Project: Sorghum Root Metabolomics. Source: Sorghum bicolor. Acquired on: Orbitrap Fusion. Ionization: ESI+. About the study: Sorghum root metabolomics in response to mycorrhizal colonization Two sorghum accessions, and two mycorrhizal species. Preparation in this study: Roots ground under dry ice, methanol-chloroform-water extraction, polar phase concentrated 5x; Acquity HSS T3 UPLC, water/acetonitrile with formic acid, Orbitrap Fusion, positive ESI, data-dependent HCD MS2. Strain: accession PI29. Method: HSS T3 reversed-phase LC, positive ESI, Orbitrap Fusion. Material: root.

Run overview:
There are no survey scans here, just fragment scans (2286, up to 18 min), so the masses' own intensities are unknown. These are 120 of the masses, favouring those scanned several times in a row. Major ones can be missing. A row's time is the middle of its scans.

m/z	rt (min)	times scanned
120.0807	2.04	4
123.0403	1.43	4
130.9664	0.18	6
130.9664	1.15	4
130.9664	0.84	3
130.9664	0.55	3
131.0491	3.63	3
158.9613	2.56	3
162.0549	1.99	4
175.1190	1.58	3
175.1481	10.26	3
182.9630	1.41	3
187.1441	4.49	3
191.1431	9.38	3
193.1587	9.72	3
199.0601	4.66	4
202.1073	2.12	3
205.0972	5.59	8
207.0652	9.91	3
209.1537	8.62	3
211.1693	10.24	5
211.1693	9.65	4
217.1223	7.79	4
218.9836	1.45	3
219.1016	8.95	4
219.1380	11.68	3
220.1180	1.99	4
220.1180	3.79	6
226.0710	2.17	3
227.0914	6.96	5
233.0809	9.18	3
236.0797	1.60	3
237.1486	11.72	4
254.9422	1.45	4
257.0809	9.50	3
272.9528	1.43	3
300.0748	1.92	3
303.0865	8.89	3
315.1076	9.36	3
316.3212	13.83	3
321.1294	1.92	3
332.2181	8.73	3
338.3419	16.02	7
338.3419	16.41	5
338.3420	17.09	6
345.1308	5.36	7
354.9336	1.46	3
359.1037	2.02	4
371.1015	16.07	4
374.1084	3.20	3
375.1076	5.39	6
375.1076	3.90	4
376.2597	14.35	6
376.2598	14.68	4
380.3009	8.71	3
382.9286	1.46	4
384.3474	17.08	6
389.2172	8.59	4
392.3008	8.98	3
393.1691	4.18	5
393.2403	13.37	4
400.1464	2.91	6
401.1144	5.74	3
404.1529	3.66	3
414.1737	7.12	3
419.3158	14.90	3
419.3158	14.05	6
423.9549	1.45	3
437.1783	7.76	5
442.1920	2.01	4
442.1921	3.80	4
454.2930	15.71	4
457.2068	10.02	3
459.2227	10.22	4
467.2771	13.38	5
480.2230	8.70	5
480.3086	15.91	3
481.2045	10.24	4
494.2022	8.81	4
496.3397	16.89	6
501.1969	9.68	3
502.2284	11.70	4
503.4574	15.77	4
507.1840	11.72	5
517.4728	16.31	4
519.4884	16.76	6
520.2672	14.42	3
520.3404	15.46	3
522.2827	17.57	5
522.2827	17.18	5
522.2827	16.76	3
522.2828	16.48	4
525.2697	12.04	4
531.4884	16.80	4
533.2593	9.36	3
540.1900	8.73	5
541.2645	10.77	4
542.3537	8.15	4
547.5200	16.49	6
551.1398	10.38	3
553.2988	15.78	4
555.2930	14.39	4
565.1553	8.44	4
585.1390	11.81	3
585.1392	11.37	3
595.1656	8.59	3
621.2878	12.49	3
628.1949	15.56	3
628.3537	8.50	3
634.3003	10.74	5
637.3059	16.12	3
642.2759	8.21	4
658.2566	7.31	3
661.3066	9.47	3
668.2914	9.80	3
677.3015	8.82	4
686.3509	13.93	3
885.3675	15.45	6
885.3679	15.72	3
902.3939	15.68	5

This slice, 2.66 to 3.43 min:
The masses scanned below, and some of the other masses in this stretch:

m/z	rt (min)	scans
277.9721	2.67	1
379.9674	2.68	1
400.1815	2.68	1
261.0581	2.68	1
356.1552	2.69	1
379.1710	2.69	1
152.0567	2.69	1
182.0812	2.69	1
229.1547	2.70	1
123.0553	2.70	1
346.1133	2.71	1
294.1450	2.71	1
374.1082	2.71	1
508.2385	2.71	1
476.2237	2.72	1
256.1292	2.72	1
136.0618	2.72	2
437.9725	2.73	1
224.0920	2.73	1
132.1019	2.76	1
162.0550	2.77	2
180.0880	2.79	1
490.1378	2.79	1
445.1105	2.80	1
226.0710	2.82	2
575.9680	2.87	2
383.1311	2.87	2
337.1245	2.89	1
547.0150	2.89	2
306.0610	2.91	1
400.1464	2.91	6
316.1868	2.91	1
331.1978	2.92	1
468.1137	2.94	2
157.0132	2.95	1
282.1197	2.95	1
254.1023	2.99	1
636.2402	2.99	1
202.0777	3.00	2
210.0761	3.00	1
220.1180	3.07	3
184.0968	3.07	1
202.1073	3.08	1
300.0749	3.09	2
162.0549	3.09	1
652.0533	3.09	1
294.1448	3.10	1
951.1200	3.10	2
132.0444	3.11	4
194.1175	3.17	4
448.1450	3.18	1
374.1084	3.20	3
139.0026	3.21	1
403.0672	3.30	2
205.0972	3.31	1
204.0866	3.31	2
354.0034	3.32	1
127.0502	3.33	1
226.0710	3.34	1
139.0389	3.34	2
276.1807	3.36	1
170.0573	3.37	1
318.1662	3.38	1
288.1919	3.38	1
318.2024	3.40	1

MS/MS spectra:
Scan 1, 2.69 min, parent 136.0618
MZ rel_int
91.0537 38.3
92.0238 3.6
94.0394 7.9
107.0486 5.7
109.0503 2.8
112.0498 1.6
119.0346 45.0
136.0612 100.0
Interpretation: The ion is C5H6N5+. (p = 1.00). Likely class: Imidazopyrimidines.
Annotated peaks:
  92.0238 C4H2N3+
  94.0394 C4H4N3+
  109.0503 C4H5N4+
  119.0346 C5H3N4+
  136.0612 precursor

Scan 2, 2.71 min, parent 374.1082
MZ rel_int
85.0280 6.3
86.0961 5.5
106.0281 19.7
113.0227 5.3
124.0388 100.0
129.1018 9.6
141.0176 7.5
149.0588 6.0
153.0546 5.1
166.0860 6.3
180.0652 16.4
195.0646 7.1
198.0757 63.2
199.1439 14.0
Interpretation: C15H20NO10+; most likely C15H19NO10 as [M+H]+. No structure assigned. (p = 0.93). Likely class: Organooxygen compounds.
Annotated peaks:
  85.0280 C4H5O2+
  86.0961 C5H12N+
  106.0281 C6H4NO+
  113.0227 C5H5O3+
  124.0388 C6H6NO2+
  141.0176 C6H5O4+
  149.0588 C9H9O2+
  153.0546 C8H9O3+
  166.0860 C9H12NO2+
  180.0652 C9H10NO3+
  195.0646 C10H11O4+
  198.0757 C9H12NO4+
Candidates for C15H19NO10 [M+H]+, with the chance of each:
  O=C(OCC(O)COC1OC(C(=O)O)C(O)C(O)C1O)c1cccnc1 (in silico) 15%
  O=C(OCC(CO)OC1OC(C(=O)O)C(O)C(O)C1O)c1cccnc1 (in silico) 6%
  none of these 79%

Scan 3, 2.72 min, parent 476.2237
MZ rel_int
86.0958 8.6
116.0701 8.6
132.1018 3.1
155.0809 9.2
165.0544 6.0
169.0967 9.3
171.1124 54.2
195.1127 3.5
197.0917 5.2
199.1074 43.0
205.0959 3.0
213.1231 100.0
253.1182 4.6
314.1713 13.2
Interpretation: C20H34N3O10+; most likely C20H33N3O10 as [M+H]+. No structure assigned. (p = 0.99).
Annotated peaks:
  86.0958 C5H12N+
  116.0701 C5H10NO2+
  155.0809 C7H11N2O2+
  165.0544 C9H9O3+
  169.0967 C8H13N2O2+
  171.1124 C8H15N2O2+
  197.0917 C9H13N2O3+
  199.1074 C9H15N2O3+
  213.1231 C10H17N2O3+
  314.1713 C16H26O6+•
Candidates for C20H33N3O10 [M+H]+, with the chance of each:
  CC(OC1OC(CO)C(O)C(O)C1O)C(N)C(=O)N1CCCC1C(=O)N1CCCC1C(=O)O (in silico) 16%
  none of these 84%

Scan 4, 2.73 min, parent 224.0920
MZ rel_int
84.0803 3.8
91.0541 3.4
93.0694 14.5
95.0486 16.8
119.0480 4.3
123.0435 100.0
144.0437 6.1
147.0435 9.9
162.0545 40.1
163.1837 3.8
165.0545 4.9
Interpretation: C11H14NO4+; most likely C11H13NO4 as [M+H]+. No structure assigned. (p = 0.96).
Annotated peaks:
  93.0694 C7H9+
  95.0486 C6H7O+
  119.0480 C8H7O+
  123.0435 C7H7O2+
  144.0437 C9H6NO+
  147.0435 C9H7O2+
  162.0545 C9H8NO2+
  165.0545 C9H9O3+

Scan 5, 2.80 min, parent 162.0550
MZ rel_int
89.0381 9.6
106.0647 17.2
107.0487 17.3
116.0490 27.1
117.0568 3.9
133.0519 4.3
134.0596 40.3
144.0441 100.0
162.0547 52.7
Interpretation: C9H8NO2+; most likely C9H7NO2 as [M+H]+. No structure assigned. (p = 0.94).
Annotated peaks:
  89.0381 C7H5+
  106.0647 C7H8N+
  107.0487 C7H7O+
  116.0490 C8H6N+
  134.0596 C8H8NO+
  144.0441 C9H6NO+
  162.0547 precursor
Candidates for C9H7NO2 [M+H]+, with the chance of each:
  2,4-Quinolinediol, Oc1cc(O)c2ccccc2n1 10%
  2,8-Quinolinediol, O=c1ccc2cccc(O)c2[nH]1 6%
  quinoline-2,6-diol, Oc1ccc2nc(O)ccc2c1 4%
  7-hydroxy-1H-quinolin-2-one, O=c1ccc2ccc(O)cc2[nH]1 4%
  none of these 76%

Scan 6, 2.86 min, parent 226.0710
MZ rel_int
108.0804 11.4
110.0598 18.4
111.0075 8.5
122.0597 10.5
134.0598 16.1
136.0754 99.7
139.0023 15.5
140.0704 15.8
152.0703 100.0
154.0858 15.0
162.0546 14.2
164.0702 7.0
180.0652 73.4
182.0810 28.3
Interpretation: C10H12NO5+; most likely C10H11NO5 as [M+H]+. No structure assigned. (p = 0.90).
Annotated peaks:
  108.0804 C7H10N+
  110.0598 C6H8NO+
  111.0075 C5H3O3+
  122.0597 C7H8NO+
  134.0598 C8H8NO+
  136.0754 C8H10NO+
  140.0704 C7H10NO2+
  152.0703 C8H10NO2+
  154.0858 C8H12NO2+
  162.0546 C9H8NO2+
  164.0702 C9H10NO2+
  180.0652 C9H10NO3+
  182.0810 C9H12NO3+

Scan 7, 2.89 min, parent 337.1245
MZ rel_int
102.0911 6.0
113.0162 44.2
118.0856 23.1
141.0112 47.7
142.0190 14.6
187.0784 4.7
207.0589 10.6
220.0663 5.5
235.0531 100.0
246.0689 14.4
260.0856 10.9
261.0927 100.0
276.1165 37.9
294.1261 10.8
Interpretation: Low-mass fragments fit 118.0856 C5H12NO2+, 102.0911 C5H12NO+. No formula scored well. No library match.

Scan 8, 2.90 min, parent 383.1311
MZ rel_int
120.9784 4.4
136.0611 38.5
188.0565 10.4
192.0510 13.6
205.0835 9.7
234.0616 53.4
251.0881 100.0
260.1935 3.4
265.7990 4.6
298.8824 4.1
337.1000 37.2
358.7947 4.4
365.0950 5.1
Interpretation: C14H19N6O7+; most likely C14H18N6O7 as [M+H]+. No structure assigned. (p = 0.98). Likely class: Purine nucleosides.
Annotated peaks:
  136.0611 C5H6N5+
  188.0565 C8H6N5O+
  192.0510 C7H6N5O2+
  234.0616 C9H8N5O3+
  251.0881 C9H11N6O3+
  337.1000 C13H15N5O6+•
Candidates for C14H18N6O7 [M+H]+, with the chance of each:
  NC(=O)CC(Nc1ncnc2c1ncn2C1OC(CO)C(O)C1O)C(=O)O (in silico) 20%
  NC(CC(=O)O)C(=O)Nc1ncnc2c1ncn2C1OC(CO)C(O)C1O 5%
  none of these 75%

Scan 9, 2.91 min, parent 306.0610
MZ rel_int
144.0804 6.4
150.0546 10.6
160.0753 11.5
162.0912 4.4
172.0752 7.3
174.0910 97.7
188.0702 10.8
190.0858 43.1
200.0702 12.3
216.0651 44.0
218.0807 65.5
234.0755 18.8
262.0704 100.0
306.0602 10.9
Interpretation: Formula only (level 4): ion C14H12NO7+; adduct uncertain.
Annotated peaks:
  144.0804 C10H10N+
  150.0546 C8H8NO2+
  160.0753 C10H10NO+
  172.0752 C11H10NO+
  174.0910 C11H12NO+
  188.0702 C11H10NO2+
  190.0858 C11H12NO2+
  200.0702 C12H10NO2+
  216.0651 C12H10NO3+
  218.0807 C12H12NO3+
  234.0755 C12H12NO4+
  262.0704 C13H12NO5+
  306.0602 precursor

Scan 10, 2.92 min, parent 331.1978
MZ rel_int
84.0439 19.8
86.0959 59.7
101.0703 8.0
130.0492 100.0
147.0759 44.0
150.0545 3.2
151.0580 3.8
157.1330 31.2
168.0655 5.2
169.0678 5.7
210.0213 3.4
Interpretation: C14H27N4O5+; most likely C14H26N4O5 as [M+H]+. No structure assigned. (p = 0.97). Likely class: Polypeptides.
Annotated peaks:
  84.0439 C4H6NO+
  86.0959 C5H12N+
  101.0703 C4H9N2O+
  130.0492 C5H8NO3+
  147.0759 C5H11N2O3+
  157.1330 C8H17N2O+
  168.0655 C8H10NO3+
Candidates for C14H26N4O5 [M+H]+, with the chance of each:
  Ala-Leu-Gln, CC(C)CC(NC(=O)C(C)N)C(=O)NC(CCC(N)=O)C(=O)O 25%
  Ala-Ile-Gln, CCC(C)C(NC(=O)C(C)N)C(=O)NC(CCC(N)=O)C(=O)O 11%
  none of these 64%

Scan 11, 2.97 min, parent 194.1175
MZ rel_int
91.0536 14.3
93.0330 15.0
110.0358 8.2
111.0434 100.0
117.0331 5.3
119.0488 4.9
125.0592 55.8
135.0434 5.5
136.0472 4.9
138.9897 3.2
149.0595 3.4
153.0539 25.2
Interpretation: The ion is C11H16NO2+. (p = 0.99).
Annotated peaks:
  91.0536 C7H7+
  93.0330 C6H5O+
  111.0434 C6H7O2+
  117.0331 C8H5O+
  119.0488 C8H7O+
  125.0592 C7H9O2+
  135.0434 C8H7O2+

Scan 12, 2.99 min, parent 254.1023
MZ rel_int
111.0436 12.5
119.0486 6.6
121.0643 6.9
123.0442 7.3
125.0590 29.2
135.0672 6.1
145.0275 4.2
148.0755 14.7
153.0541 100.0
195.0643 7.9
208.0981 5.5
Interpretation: C12H16NO5+; most likely C12H15NO5 as [M+H]+. No structure assigned. (p = 0.89).
Annotated peaks:
  111.0436 C6H7O2+
  119.0486 C8H7O+
  121.0643 C8H9O+
  123.0442 C7H7O2+
  125.0590 C7H9O2+
  145.0275 C9H5O2+
  148.0755 C9H10NO+
  153.0541 C8H9O3+
  195.0643 C10H11O4+
Candidates for C12H15NO5 [M+H]+, with the chance of each:
  N-Acetylvanilalanine, COc1cc(CC(NC(C)=O)C(=O)O)ccc1O 27%
  2-acetamido-3-(3-hydroxy-4-methoxyphenyl)propanoic acid, COc1ccc(CC(NC(C)=O)C(=O)O)cc1O 3%
  none of these 70%

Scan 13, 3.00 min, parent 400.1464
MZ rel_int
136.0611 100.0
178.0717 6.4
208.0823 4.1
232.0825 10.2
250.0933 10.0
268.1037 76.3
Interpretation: C15H22N5O8+; most likely C15H21N5O8 as [M+H]+. No structure assigned. (p = 0.99).
Annotated peaks:
  136.0611 C5H6N5+
  178.0717 C7H8N5O+
  208.0823 C8H10N5O2+
  232.0825 C10H10N5O2+
  250.0933 C10H12N5O3+
  268.1037 C10H14N5O4+
Candidates for C15H21N5O8 [M+H]+, with the chance of each:
  OCC1OC(Nc2ncnc3c2ncn3C2OC(CO)C(O)C2O)C(O)C1O 15%
  Nc1ncnc2c1ncn2C1OC(COC2OC(CO)C(O)C2O)C(O)C1O 4%
  none of these 81%

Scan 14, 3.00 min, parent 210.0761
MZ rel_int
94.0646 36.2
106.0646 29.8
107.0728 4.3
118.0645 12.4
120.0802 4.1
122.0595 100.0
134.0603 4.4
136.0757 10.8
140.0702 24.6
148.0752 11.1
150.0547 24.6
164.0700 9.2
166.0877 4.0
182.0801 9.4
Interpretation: C10H12NO4+; most likely C10H11NO4 as [M+H]+. No structure assigned. (p = 0.96).
Annotated peaks:
  94.0646 C6H8N+
  106.0646 C7H8N+
  118.0645 C8H8N+
  120.0802 C8H10N+
  122.0595 C7H8NO+
  134.0603 C8H8NO+
  136.0757 C8H10NO+
  140.0702 C7H10NO2+
  148.0752 C9H10NO+
  150.0547 C8H8NO2+
  164.0700 C9H10NO2+
  182.0801 C9H12NO3+

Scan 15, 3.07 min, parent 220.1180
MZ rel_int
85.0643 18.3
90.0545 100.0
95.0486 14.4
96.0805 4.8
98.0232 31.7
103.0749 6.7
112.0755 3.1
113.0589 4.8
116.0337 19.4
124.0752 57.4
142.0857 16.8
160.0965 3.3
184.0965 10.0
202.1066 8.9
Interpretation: C9H18NO5+; most likely C9H17NO5 as [M+H]+. No structure assigned. (p = 0.97).
Annotated peaks:
  85.0643 C5H9O+
  90.0545 C3H8NO2+
  95.0486 C6H7O+
  96.0805 C6H10N+
  98.0232 C4H4NO2+
  103.0749 C5H11O2+
  113.0589 C6H9O2+
  116.0337 C4H6NO3+
  124.0752 C7H10NO+
  142.0857 C7H12NO2+
  184.0965 C9H14NO3+
  202.1066 C9H16NO4+
Candidates for C9H17NO5 [M+H]+, with the chance of each:
  pantothenic acid, CC(C)(CO)C(O)C(=O)NCCC(=O)O 42%
  none of these 58%

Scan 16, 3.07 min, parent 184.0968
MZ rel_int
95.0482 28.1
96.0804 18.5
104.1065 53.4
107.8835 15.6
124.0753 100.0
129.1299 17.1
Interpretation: Appears at about the same time as scan 15, and the two masses fit one molecule, C9H17NO5, as [M+H]+ there and [M+H-2H2O]+ here. The ion is then C9H14NO3+.
Annotated peaks:
  95.0482 C6H7O+
  96.0804 C6H10N+
  124.0753 C7H10NO+

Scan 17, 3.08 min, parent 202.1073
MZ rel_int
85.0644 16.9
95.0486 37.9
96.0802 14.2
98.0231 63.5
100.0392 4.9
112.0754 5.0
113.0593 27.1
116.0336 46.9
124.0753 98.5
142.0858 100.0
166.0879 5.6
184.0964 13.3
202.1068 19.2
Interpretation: Appears at about the same time as scan 15, and together they fit one molecule, C9H17NO5, as [M+H]+ there and [M+H-H2O]+ here. So this ion is probably C9H16NO4+.
Annotated peaks:
  85.0644 C5H9O+
  95.0486 C6H7O+
  96.0802 C6H10N+
  98.0231 C4H4NO2+
  100.0392 C4H6NO2+
  112.0754 C6H10NO+
  113.0593 C6H9O2+
  116.0336 C4H6NO3+
  124.0753 C7H10NO+
  142.0858 C7H12NO2+
  184.0964 C9H14NO3+
  202.1068 precursor

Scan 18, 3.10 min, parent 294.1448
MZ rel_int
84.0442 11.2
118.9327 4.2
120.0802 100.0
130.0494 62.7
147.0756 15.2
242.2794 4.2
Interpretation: Phe-Gln, NC(=O)CCC(NC(=O)C(N)Cc1ccccc1)C(=O)O or a close isomer (C14H19N3O4, [M+H]+). (p = 0.90). Likely class: Carboxylic acids and derivatives.
Annotated peaks:
  84.0442 C4H6NO+
  120.0802 C8H10N+
  130.0494 C5H8NO3+
  147.0756 C5H11N2O3+

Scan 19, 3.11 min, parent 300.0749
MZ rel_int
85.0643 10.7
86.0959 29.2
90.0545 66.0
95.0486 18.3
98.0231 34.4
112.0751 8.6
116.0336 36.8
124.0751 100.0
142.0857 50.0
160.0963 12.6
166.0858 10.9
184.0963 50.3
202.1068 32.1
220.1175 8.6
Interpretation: C9H18NO8S+; most likely C9H17NO8S as [M+H]+. No structure assigned. (p = 0.99). Likely class: Carboxylic acids and derivatives.
Annotated peaks:
  85.0643 C5H9O+
  86.0959 C5H12N+
  90.0545 C3H8NO2+
  95.0486 C6H7O+
  98.0231 C4H4NO2+
  112.0751 C6H10NO+
  116.0336 C4H6NO3+
  124.0751 C7H10NO+
  142.0857 C7H12NO2+
  160.0963 C7H14NO3+
  202.1068 C9H16NO4+
  220.1175 C9H18NO5+
Candidates for C9H17NO8S [M+H]+, with the chance of each:
  CC(C)(COS(=O)(=O)O)C(O)C(=O)NCCC(=O)O (in silico) 14%
  CC(C)(CO)C(OS(=O)(=O)O)C(=O)NCCC(=O)O (in silico) 4%
  CC(C)(CO)C(O)C(=O)NCCC(=O)OS(=O)(=O)O 3%
  none of these 79%

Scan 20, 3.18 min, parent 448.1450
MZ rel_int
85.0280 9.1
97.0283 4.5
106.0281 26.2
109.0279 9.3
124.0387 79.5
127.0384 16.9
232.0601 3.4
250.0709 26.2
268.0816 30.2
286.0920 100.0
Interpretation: C18H26NO12+; most likely C18H25NO12 as [M+H]+. No structure assigned. (p = 0.99).
Annotated peaks:
  85.0280 C4H5O2+
  97.0283 C5H5O2+
  106.0281 C6H4NO+
  109.0279 C6H5O2+
  124.0387 C6H6NO2+
  127.0384 C6H7O3+
  250.0709 C12H12NO5+
Candidates for C18H25NO12 [M+H]+, with the chance of each:
  O=C(OCC1OC(OC2(CO)OC(CO)C(O)C2O)C(O)C(O)C1O)c1cccnc1 (in silico) 16%
  O=C(OCC1OC(OC2OC(CO)C(O)C(O)C2O)C(O)C(O)C1O)c1cccnc1 (in silico) 5%
  none of these 79%

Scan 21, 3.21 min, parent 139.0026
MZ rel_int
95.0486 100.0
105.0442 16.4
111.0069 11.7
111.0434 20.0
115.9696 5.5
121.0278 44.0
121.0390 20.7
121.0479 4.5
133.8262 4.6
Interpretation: Tentative composition C6H3O4+. Possibly formed in the source. Much of the strong signal is not assigned to this ion.

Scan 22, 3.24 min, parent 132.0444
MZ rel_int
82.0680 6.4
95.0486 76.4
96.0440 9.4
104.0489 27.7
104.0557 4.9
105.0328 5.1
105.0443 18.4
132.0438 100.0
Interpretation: C8H6NO+; most likely C8H5NO as [M+H]+. No structure assigned.

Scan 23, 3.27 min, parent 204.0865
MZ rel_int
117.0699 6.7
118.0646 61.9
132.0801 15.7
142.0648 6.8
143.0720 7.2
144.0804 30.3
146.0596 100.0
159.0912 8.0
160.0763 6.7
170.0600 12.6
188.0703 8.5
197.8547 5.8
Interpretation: Tentative composition C8H14NO5+. The call may need more than this one scan. Much of the strong signal is not assigned to this ion.

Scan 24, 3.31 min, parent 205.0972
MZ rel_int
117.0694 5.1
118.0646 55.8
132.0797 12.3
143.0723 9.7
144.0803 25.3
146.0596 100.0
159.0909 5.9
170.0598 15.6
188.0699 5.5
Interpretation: [M+H]+, C11H12N2O2, NC(Cc1c[nH]c2ccccc12)C(=O)O, Tryptophan [level 2]. Belongs to Organoheterocyclic compounds / Indoles and derivatives.
Annotated peaks:
  118.0646 C8H8N+
  132.0797 C9H10N+
  144.0803 C10H10N+
  146.0596 C9H8NO+
  159.0909 C10H11N2+ tryptophan immonium
  170.0598 C11H8NO+
  188.0699 C11H10NO2+

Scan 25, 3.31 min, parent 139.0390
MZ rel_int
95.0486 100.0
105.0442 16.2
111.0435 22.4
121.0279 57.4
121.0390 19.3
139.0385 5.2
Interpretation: The ion is C7H7O3+. (p = 1.00). Likely class: Benzene and substituted derivatives.
Annotated peaks:
  95.0486 C6H7O+
  111.0435 C6H7O2+
  121.0279 C7H5O2+
  139.0385 precursor

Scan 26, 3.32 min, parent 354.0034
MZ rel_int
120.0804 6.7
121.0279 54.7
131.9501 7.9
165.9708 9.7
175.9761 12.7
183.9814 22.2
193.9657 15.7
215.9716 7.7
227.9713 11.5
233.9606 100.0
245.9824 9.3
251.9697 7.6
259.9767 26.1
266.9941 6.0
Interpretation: Likely inorganic or metal-containing ion. (p = 0.80)

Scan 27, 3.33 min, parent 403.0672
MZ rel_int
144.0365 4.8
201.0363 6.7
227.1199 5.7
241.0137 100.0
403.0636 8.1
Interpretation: Tentative composition C14H20NaO10S+. (p = 0.50).
Annotated peaks:
  241.0137 C8H10NaO5S+
  403.0636 precursor

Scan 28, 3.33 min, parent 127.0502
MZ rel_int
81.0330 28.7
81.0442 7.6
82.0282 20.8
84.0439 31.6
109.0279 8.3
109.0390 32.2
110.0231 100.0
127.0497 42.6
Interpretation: Likely Thymine, Cc1cnc(O)nc1O (C5H6N2O2, [M+H]+). (p = 0.88). Likely class: Diazines.
Annotated peaks:
  81.0442 C4H5N2+
  82.0282 C4H4NO+
  84.0439 C4H6NO+
  109.0390 C5H5N2O+
  110.0231 C5H4NO2+
  127.0497 precursor
Candidates for C5H6N2O2 [M+H]+, with the chance of each:
  Thymine, Cc1cnc(O)nc1O 88%
  none of these 12%

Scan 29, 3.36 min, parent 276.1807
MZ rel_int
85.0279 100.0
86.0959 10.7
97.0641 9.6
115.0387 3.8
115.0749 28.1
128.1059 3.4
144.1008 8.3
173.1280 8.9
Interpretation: Fragments are those of a acylcarnitine. Mass fits CAR 6:0;O, C13H25NO5, as [M+H]+.
Annotated peaks:
  85.0279 C4H5O2+
  86.0959 C5H12N+
  97.0641 C6H9O+
  115.0749 C6H11O2+
  144.1008 C7H14NO2+

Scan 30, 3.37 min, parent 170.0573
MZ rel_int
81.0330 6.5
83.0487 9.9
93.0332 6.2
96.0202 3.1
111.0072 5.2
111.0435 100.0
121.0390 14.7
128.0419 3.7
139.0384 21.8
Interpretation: Low-mass fragments fit 139.0384 C7H7O3+, 111.0435 C6H7O2+, 111.0072 C5H3O3+, 93.0332 C6H5O+, 81.0330 C5H5O+. Candidate ion formulas, none certain: C4H13NO4P+ 0.26. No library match.

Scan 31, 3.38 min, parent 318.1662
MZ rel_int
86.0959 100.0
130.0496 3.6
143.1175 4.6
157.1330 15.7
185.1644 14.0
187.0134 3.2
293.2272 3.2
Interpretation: C13H24N3O6+; most likely C13H23N3O6 as [M+H]+. No structure assigned. (p = 0.93). Likely class: Polypeptides.
Annotated peaks:
  86.0959 C5H12N+
  143.1175 C7H15N2O+
  157.1330 C8H17N2O+
  185.1644 C10H21N2O+

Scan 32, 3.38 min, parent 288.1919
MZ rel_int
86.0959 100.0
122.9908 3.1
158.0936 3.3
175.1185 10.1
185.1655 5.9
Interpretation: C13H26N3O4+; most likely C13H25N3O4 as [M+H]+. No structure assigned. (p = 0.84).
Annotated peaks:
  86.0959 C5H12N+

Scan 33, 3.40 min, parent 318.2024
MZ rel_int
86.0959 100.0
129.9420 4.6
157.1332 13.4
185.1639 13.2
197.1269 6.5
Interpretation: C14H28N3O5+; most likely C14H27N3O5 as [M+H]+. No structure assigned. (p = 0.71).
Annotated peaks:
  86.0959 C5H12N+
  157.1332 C8H17N2O+
  185.1639 C10H21N2O+
  197.1269 C10H17N2O2+
Candidates for C14H27N3O5 [M+H]+, with the chance of each:
  Leu-Val-Ser, CC(C)CC(N)C(=O)NC(C(=O)NC(CO)C(=O)O)C(C)C 16%
  Val-Ile-Ser, CCC(C)C(NC(=O)C(N)C(C)C)C(=O)NC(CO)C(=O)O 4%
  none of these 80%

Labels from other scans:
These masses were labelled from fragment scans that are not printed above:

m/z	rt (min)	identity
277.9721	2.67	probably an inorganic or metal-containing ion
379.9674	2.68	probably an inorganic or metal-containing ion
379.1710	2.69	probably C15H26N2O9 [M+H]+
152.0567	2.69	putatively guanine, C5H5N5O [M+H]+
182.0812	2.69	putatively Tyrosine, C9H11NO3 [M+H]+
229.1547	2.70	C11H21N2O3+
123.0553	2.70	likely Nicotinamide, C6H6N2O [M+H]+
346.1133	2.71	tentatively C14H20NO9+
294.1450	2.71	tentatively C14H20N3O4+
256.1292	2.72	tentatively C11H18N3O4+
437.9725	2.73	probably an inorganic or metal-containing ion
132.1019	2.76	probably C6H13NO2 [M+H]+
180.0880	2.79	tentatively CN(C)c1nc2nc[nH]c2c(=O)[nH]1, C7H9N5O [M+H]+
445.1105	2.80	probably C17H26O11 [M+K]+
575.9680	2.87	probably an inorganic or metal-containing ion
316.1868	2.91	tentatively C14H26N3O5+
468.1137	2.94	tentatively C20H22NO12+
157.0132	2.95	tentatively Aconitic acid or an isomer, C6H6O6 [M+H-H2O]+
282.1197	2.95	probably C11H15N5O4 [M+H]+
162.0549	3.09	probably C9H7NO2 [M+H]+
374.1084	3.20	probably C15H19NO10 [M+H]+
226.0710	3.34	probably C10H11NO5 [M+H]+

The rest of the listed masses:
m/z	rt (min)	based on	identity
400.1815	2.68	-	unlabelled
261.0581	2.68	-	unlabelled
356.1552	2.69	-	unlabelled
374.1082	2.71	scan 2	probably C15H19NO10 [M+H]+
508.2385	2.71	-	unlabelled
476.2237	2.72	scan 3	probably C20H33N3O10 [M+H]+
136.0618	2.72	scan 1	C5H6N5+
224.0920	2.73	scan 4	probably C11H13NO4 [M+H]+
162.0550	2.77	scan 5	probably C9H7NO2 [M+H]+
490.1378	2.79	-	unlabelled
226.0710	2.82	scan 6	probably C10H11NO5 [M+H]+
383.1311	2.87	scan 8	probably C14H18N6O7 [M+H]+
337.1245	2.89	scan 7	unlabelled
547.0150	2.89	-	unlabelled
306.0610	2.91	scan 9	C14H12NO7+
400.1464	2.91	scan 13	probably C15H21N5O8 [M+H]+
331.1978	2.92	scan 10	probably C14H26N4O5 [M+H]+
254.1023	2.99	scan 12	probably C12H15NO5 [M+H]+
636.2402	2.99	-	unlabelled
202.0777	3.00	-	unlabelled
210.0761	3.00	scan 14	probably C10H11NO4 [M+H]+
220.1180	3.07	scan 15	probably C9H17NO5 [M+H]+
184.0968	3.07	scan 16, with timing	probably [M+H-2H2O]+ of the molecule that gives 220.1180 (C9H17NO5)
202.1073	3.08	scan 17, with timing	probably [M+H-H2O]+ of the molecule that gives 220.1180 (C9H17NO5)
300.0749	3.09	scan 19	probably C9H17NO8S [M+H]+
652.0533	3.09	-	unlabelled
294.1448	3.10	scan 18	Phe-Gln or an isomer, C14H19N3O4 [M+H]+
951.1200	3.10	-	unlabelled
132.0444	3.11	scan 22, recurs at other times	probably C8H5NO [M+H]+ (perhaps background, or a peak's tail)
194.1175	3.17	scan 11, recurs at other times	C11H16NO2+ (perhaps background, or a peak's tail)
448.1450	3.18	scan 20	probably C18H25NO12 [M+H]+
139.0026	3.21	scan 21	tentatively C6H3O4+ (the spectrum may be mixed)
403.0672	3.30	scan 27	tentatively C14H20NaO10S+
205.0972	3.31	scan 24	putatively Tryptophan, C11H12N2O2 [M+H]+
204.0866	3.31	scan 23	tentatively C8H14NO5+ (the spectrum may be mixed)
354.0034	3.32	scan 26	probably an inorganic or metal-containing ion
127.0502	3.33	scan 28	likely Thymine, C5H6N2O2 [M+H]+
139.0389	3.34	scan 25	C7H7O3+
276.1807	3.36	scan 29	CAR 6:0;O, C13H25NO5 [M+H]+
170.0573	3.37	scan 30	unlabelled
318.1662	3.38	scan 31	probably C13H23N3O6 [M+H]+
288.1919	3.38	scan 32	probably C13H25N3O4 [M+H]+
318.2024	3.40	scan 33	probably C14H27N3O5 [M+H]+

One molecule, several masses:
- At 3.07 min, 3 masses probably come from one molecule, C9H17NO5: 220.1180 [M+H]+, 202.1073 [M+H-H2O]+ and 184.0968 [M+H-2H2O]+.